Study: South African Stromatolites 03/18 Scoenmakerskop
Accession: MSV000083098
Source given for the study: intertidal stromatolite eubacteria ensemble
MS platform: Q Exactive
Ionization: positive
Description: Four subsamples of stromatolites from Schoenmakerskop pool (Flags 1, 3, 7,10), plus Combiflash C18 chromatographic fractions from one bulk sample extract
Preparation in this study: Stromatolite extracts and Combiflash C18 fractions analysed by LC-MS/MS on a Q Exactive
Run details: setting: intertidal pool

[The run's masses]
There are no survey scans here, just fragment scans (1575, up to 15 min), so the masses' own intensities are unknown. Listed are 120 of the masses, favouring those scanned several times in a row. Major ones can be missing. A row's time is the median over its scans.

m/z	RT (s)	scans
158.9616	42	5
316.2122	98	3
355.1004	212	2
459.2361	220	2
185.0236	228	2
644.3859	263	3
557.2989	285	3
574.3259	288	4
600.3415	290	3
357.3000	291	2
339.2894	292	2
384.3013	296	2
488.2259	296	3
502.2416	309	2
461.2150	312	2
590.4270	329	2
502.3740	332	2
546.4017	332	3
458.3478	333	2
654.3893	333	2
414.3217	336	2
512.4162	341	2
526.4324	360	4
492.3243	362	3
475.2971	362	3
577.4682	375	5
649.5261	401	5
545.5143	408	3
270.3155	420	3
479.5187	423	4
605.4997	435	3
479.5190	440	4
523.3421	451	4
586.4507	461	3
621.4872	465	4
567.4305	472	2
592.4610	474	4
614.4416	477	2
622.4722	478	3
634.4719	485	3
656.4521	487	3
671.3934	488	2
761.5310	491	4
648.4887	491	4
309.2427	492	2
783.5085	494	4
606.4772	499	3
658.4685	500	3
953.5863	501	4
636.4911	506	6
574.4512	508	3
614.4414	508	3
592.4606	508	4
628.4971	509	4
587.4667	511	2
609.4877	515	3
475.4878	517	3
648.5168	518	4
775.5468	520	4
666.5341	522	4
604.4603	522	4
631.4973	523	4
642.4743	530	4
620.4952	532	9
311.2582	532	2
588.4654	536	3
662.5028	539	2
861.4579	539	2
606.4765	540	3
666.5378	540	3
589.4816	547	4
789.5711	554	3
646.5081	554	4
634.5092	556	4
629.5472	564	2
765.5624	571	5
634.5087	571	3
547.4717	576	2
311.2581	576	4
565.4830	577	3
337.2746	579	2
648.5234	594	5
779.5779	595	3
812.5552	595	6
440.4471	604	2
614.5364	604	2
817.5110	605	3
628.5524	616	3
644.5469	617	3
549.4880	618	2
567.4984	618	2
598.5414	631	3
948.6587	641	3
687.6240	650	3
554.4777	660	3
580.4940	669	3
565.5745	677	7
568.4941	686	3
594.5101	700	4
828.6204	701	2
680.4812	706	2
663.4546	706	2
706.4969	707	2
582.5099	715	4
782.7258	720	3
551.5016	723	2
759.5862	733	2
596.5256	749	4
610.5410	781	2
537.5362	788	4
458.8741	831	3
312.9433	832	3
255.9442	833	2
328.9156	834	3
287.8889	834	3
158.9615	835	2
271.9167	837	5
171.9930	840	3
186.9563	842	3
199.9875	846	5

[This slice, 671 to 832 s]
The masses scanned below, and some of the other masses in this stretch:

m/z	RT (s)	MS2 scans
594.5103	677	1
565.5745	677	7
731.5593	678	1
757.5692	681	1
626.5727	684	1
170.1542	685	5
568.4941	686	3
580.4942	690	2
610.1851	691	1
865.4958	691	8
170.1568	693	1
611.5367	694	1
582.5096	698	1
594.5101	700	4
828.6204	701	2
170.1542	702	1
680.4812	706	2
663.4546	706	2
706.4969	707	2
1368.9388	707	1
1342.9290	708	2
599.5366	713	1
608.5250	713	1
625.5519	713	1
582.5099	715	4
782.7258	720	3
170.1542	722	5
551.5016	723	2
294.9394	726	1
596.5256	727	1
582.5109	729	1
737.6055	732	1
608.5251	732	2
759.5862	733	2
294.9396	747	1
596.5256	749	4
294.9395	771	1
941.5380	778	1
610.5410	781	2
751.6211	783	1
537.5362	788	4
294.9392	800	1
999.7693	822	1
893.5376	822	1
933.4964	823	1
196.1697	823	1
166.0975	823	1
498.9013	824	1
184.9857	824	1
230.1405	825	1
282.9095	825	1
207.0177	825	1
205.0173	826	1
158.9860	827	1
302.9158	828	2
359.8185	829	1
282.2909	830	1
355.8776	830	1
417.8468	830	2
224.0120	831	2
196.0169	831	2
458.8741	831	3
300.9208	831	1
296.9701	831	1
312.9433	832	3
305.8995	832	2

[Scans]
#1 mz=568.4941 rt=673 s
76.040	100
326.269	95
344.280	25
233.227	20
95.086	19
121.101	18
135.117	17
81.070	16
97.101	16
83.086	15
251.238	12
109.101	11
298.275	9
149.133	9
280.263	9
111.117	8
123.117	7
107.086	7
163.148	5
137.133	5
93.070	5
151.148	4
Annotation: Peaks explained: 326.269 C19H36NO3+, 76.040 C2H6NO2+. Composition C34H66NO5+; not identified further. Estimated probability 1.00. Class: Carboxylic acids and derivatives.

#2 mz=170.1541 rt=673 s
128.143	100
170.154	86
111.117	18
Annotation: Neutral losses: C2H2O to 128.143. Assigned ions: 128.143 C8H18N+, 111.117 C8H15+. C10H20NO+; most likely C10H19NO as [M+H]+. No structure assigned. Estimated probability 0.92.

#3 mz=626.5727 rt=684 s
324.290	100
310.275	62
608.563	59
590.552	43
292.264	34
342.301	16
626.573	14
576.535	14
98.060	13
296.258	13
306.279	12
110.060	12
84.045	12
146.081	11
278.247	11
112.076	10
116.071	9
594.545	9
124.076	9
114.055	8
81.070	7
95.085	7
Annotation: Fragments: 608.563 C38H74NO4+, 590.552 C38H72NO3+, 324.290 C20H38NO2+, 310.275 C19H36NO2+. C38H76NO5+; most likely C38H75NO5 as [M+H]+. No structure assigned. Estimated probability 0.97.

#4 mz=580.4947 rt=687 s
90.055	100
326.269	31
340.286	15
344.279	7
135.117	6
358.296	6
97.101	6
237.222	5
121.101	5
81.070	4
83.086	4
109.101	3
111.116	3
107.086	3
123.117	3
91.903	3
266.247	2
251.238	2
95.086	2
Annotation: Assigned product ions: 340.286 C20H38NO3+, 326.269 C19H36NO3+, 90.055 C3H8NO2+. Composition C35H66NO5+; not identified further. Estimated probability 1.00. Class: Carboxylic acids and derivatives.

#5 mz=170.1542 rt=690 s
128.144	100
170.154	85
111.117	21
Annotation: C10H20NO+; most likely C10H19NO as [M+H]+. No structure assigned. Estimated probability 0.92.

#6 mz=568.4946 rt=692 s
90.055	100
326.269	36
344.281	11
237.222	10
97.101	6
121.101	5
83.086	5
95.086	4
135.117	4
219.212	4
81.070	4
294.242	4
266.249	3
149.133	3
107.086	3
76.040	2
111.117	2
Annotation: Assigned product ions: 344.281 C19H38NO4+, 326.269 C19H36NO3+, 237.222 C16H29O+, 90.055 C3H8NO2+. Composition C34H66NO5+; not identified further. Estimated probability 1.00. Class: Carboxylic acids and derivatives.

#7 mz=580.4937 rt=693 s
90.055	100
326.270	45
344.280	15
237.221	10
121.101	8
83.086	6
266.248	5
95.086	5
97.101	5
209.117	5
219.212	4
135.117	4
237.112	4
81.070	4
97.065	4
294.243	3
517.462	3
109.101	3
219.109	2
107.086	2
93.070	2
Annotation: Fragments: 344.280 C19H38NO4+, 326.270 C19H36NO3+, 90.055 C3H8NO2+, 83.086 C6H11+. C35H66NO5+; most likely C35H65NO5 as [M+H]+. No structure assigned. Estimated probability 0.98. Class: Carboxylic acids and derivatives.
Ranked candidates for C35H65NO5 [M+H]+: COC(=O)CNC(=O)CC(CCCCCCCCCCCC(C)C)OC(=O)CCC=CCCCCCCCC(C)C (16%); other (84%)

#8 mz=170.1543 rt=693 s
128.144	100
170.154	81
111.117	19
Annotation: Fragment formulas: 128.144 C8H18N+, 111.117 C8H15+. C10H20NO+; most likely C10H19NO as [M+H]+. No structure assigned. Estimated probability 0.92.

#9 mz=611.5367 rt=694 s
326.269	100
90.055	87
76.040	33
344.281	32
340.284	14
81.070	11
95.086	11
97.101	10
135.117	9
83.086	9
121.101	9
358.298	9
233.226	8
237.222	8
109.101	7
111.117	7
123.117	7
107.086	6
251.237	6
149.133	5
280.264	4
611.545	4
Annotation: Fragment formulas: 326.269 C19H36NO3+, 90.055 C3H8NO2+, 76.040 C2H6NO2+. Best ion formula, uncertain: C36H71N2O5+. Estimated probability 0.81.

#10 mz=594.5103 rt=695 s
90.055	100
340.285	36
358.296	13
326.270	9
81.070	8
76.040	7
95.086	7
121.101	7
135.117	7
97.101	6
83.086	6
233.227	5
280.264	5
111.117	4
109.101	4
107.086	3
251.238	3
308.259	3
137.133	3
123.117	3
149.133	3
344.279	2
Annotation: Fragments: 358.296 C20H40NO4+, 340.285 C20H38NO3+, 326.270 C19H36NO3+, 90.055 C3H8NO2+, 81.070 C6H9+, 76.040 C2H6NO2+. Composition C36H68NO5+; not identified further. Estimated probability 0.99. Class: Carboxylic acids and derivatives.

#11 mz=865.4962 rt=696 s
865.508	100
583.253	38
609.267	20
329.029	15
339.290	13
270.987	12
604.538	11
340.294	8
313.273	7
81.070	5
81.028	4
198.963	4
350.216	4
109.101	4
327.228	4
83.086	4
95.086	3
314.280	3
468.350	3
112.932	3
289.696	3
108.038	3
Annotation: Fragments with one fitting formula: 109.101 C8H13+, 95.086 C7H11+, 83.086 C6H11+, 81.070 C6H9+.

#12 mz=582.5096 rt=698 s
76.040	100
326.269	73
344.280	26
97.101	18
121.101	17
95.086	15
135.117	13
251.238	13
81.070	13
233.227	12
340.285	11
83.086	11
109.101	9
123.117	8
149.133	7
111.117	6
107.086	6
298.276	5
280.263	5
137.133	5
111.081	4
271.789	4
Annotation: Peaks explained: 344.280 C19H38NO4+, 326.269 C19H36NO3+, 76.040 C2H6NO2+. Composition C35H68NO5+; not identified further. Estimated probability 1.00. Class: Carboxylic acids and derivatives.

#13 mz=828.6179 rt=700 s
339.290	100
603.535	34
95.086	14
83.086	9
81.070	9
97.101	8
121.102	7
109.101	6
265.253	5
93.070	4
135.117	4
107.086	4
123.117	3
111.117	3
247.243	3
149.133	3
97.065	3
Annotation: Fragments with one fitting formula: 109.101 C8H13+, 97.101 C7H13+, 95.086 C7H11+, 83.086 C6H11+, 81.070 C6H9+.

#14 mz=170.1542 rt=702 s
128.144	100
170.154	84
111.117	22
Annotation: C10H20NO+; most likely C10H19NO as [M+H]+. No structure assigned. Estimated probability 0.92.

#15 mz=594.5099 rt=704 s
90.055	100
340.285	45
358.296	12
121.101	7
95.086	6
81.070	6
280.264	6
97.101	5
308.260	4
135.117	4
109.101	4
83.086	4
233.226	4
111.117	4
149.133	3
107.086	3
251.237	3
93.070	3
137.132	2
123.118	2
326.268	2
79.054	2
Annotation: Peaks explained: 358.296 C20H40NO4+, 340.285 C20H38NO3+, 90.055 C3H8NO2+. Composition C36H68NO5+; not identified further. Estimated probability 0.99. Class: Carboxylic acids and derivatives.

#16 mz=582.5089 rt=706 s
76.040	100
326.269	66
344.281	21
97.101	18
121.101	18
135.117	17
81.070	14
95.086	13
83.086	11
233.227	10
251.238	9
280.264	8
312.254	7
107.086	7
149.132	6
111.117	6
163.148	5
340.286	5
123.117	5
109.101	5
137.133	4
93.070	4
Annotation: Fragments: 344.281 C19H38NO4+, 326.269 C19H36NO3+, 97.101 C7H13+, 76.040 C2H6NO2+. Composition C35H68NO5+; not identified further. Estimated probability 1.00. Class: Carboxylic acids and derivatives.

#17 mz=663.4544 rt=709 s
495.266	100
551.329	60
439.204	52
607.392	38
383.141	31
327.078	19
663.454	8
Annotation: Peaks explained: 551.329 C34H48O4P+, 495.266 C30H40O4P+. C42H63O4P, seen as [M+H]+. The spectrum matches Tris(2,4-di-tert-butylphenyl)phosphate, CC(C)(C)c1ccc(OP(=O)(Oc2ccc(C(C)(C)C)cc2C(C)(C)C)Oc2ccc(C(C)(C)C)cc2C(C)(C)C)c(C(C)(C)C)c1 (MSI level 2). (Organic acids and derivatives / Organic phosphoric acids and derivatives)

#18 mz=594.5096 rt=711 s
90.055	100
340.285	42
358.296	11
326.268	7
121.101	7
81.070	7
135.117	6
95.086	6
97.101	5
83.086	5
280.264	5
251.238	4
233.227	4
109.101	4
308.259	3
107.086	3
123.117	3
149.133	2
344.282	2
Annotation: Assigned ions: 358.296 C20H40NO4+, 340.285 C20H38NO3+, 326.268 C19H36NO3+, 90.055 C3H8NO2+. Composition C36H68NO5+; not identified further. Estimated probability 0.99. Class: Carboxylic acids and derivatives.

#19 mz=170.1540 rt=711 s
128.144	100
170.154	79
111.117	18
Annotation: Assigned ions: 128.144 C8H18N+, 111.117 C8H15+. C10H20NO+; most likely C10H19NO as [M+H]+. No structure assigned. Estimated probability 0.92.

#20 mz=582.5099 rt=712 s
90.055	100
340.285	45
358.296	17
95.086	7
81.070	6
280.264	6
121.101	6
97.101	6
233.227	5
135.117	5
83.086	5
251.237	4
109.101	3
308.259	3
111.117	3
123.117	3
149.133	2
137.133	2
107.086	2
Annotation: Assigned product ions: 358.296 C20H40NO4+, 340.285 C20H38NO3+, 90.055 C3H8NO2+. Composition C35H68NO5+; not identified further. Estimated probability 1.00. Class: Carboxylic acids and derivatives.

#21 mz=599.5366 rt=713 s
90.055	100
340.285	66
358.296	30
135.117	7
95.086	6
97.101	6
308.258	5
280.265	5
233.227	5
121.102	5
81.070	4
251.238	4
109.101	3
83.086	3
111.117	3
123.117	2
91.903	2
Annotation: Assigned ions: 340.285 C20H38NO3+, 90.055 C3H8NO2+. C35H71N2O5+; most likely C35H67NO5 as [M+NH4]+. No structure assigned. Estimated probability 0.99. Class: Carboxylic acids and derivatives.
Ranked candidates for C35H67NO5 [M+NH4]+: COC(=O)CNC(=O)CC(CCCCCCCCCCCC(C)C)OC(=O)CCCCCCCCCCCC(C)C (in silico) (13%); other (87%)

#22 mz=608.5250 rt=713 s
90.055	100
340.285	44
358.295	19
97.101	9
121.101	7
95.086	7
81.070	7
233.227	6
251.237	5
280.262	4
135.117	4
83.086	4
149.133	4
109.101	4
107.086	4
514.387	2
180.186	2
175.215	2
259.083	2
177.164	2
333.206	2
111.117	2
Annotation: C37H70NO5+; most likely C37H69NO5 as [M+H]+. No structure assigned. Estimated probability 0.96. Class: Carboxylic acids and derivatives.
Ranked candidates for C37H69NO5 [M+H]+: COC(=O)CNC(=O)CC(CCCCCCCCCCCC(C)C)OC(=O)CCC=CCCCCCCCCCC(C)C (in silico) (19%); other (81%)

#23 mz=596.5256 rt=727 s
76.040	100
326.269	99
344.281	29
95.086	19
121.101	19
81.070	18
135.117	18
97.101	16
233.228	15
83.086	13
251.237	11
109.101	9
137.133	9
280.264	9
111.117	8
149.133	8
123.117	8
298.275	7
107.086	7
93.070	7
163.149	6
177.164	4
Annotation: Peaks explained: 344.281 C19H38NO4+, 326.269 C19H36NO3+, 76.040 C2H6NO2+. [M+H]+ of C36H69NO5; a weak lead is CC(C)CCCCCCCCCCCCCC(=O)OC(CCCCCCCCCCCC(C)C)CC(=O)NCC(=O)O or something close to it. Estimated probability 0.51. Class: Carboxylic acids and derivatives.
Ranked candidates for C36H69NO5 [M+H]+: CC(C)CCCCCCCCCCCCCC(=O)OC(CCCCCCCCCCCC(C)C)CC(=O)NCC(=O)O (29%); 2-(9-heptadecanoyloxyheptadecanoylamino)acetic acid, CCCCCCCCCCCCCCCCC(=O)OC(CCCCCCCC)CCCCCCCC(=O)NCC(=O)O (5%); other (66%)

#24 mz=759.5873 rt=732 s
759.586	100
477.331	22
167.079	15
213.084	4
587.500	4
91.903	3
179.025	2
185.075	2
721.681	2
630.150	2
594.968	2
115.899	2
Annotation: Tentative formulas, best first: C43H80N2NaO7+, score 0.11.

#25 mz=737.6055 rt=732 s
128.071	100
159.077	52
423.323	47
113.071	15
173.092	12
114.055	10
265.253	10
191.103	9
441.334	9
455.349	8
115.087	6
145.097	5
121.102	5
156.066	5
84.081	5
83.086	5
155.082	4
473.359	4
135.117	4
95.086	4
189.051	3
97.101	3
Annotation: Fragments with one fitting formula: 173.092 C7H13N2O3+, 159.077 C6H11N2O3+, 128.071 C6H10NO2+, 114.055 C5H8NO2+, 113.071 C5H9N2O+. Tentative formulas, best first: C43H81N2O7+, score 0.32.

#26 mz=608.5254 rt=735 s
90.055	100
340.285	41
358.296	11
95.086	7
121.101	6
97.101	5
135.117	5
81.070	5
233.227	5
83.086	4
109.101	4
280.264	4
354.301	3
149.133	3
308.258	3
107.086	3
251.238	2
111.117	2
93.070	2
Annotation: Assigned product ions: 358.296 C20H40NO4+, 340.285 C20H38NO3+, 90.055 C3H8NO2+. Composition C37H70NO5+; not identified further. Estimated probability 0.99. Class: Carboxylic acids and derivatives.

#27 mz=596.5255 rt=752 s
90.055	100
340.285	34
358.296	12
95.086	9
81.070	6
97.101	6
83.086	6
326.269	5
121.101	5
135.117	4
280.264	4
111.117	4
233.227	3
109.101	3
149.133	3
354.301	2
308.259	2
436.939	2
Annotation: Peaks explained: 340.285 C20H38NO3+, 90.055 C3H8NO2+. Composition C36H70NO5+; not identified further. Estimated probability 1.00. Class: Carboxylic acids and derivatives.

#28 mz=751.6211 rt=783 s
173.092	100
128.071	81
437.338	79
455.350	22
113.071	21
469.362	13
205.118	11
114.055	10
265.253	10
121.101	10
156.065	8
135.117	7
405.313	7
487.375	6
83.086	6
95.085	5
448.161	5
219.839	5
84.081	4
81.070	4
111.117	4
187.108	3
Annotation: Fragments with one fitting formula: 173.092 C7H13N2O3+, 156.065 C7H10NO3+, 128.071 C6H10NO2+, 114.055 C5H8NO2+, 113.071 C5H9N2O+. Tentative formulas, best first: C44H83N2O7+, score 0.28.

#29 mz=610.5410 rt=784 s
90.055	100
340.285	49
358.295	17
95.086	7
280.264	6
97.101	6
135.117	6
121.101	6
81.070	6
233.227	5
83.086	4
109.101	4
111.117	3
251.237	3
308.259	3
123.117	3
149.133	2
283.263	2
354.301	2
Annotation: Peaks explained: 340.285 C20H38NO3+, 90.055 C3H8NO2+. Composition C37H72NO5+; not identified further. Estimated probability 1.00. Class: Carboxylic acids and derivatives.

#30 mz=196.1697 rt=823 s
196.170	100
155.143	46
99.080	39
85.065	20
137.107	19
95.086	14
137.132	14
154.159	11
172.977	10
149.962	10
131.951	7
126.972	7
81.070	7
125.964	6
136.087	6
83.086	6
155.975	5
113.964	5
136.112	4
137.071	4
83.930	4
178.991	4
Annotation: Composition C12H22NO+; not identified further. Estimated probability 0.93.

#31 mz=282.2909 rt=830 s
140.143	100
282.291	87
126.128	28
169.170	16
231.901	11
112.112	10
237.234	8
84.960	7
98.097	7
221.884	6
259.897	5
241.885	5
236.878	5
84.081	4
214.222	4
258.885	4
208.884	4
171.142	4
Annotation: Peaks explained: 169.170 C10H21N2+, 140.143 C9H18N+, 126.128 C8H16N+, 112.112 C7H14N+. C17H36N3+; most likely C17H35N3 as [M+H]+. No structure assigned. Estimated probability 0.96.

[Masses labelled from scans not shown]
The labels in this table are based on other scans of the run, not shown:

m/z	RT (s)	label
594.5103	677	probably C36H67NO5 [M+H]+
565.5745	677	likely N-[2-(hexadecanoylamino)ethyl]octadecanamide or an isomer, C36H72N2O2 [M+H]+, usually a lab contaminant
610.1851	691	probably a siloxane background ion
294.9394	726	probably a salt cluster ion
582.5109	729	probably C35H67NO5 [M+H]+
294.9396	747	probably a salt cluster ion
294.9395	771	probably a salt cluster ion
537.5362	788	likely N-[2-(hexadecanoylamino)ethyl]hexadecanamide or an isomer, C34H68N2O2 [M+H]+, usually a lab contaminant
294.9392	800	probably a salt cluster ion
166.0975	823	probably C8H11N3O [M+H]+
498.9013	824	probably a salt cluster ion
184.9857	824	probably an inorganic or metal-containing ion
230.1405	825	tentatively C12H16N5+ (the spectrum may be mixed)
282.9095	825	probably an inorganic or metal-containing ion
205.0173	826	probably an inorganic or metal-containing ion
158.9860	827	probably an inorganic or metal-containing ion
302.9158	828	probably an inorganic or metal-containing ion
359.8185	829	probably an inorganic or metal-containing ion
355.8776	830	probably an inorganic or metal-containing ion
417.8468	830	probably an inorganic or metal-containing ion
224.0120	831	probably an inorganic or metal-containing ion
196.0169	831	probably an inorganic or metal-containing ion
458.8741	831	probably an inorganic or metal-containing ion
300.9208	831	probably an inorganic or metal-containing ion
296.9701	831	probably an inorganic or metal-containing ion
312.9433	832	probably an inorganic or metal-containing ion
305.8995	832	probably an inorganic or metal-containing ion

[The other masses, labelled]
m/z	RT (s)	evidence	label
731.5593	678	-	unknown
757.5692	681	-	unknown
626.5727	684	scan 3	probably C38H75NO5 [M+H]+
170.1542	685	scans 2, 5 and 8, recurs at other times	probably C10H19NO [M+H]+ (perhaps background, or a peak's tail)
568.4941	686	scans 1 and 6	C34H66NO5+
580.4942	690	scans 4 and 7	probably C35H65NO5 [M+H]+
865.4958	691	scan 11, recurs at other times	unknown (perhaps background, or a peak's tail)
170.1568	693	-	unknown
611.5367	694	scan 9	tentatively C36H71N2O5+
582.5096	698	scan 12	C35H68NO5+
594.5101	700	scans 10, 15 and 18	C36H68NO5+
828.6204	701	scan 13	unknown
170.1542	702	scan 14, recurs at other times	probably C10H19NO [M+H]+ (perhaps background, or a peak's tail)
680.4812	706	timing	probably [M+NH4]+ of the molecule that gives 663.4546 (putatively Tris(2,4-di-tert-butylphenyl)phosphate), usually a lab contaminant
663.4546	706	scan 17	putatively Tris(2,4-di-tert-butylphenyl)phosphate, C42H63O4P [M+H]+, usually a lab contaminant
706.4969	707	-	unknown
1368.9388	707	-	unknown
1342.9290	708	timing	probably [2M+NH4]+ of the molecule that gives 663.4546 (putatively Tris(2,4-di-tert-butylphenyl)phosphate), usually a lab contaminant
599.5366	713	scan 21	probably C35H67NO5 [M+NH4]+
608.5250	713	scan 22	probably C37H69NO5 [M+H]+
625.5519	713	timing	probably [M+NH4]+ of the molecule that gives 608.5250 (C37H69NO5)
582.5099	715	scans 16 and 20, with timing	probably [M+H]+ of the molecule that gives 599.5366 (C35H67NO5)
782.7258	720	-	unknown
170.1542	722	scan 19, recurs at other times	probably C10H19NO [M+H]+ (perhaps background, or a peak's tail)
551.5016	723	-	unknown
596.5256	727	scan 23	tentatively CC(C)CCCCCCCCCCCCCC(=O)OC(CCCCCCCCCCCC(C)C)CC(=O)NCC(=O)O or an isomer, C36H69NO5 [M+H]+
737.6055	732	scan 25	unknown
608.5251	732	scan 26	C37H70NO5+
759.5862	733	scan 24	unknown
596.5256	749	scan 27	C36H70NO5+
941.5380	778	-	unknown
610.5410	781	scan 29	C37H72NO5+
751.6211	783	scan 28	unknown
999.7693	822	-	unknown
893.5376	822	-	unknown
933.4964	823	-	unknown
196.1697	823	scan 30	C12H22NO+
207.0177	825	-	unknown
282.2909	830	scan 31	probably C17H35N3 [M+H]+

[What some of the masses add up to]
- At 706 s, 3 masses probably come from one molecule, putatively Tris(2,4-di-tert-butylphenyl)phosphate (C42H63O4P), usually a lab contaminant: 663.4546 [M+H]+, 680.4812 [M+NH4]+ and 1342.9290 [2M+NH4]+.
- At 713 s, 2 masses probably come from one molecule, C35H67NO5: 599.5366 [M+NH4]+ and 582.5099 [M+H]+.
- At 713 s, 2 masses probably come from one molecule, C37H69NO5: 608.5250 [M+H]+ and 625.5519 [M+NH4]+.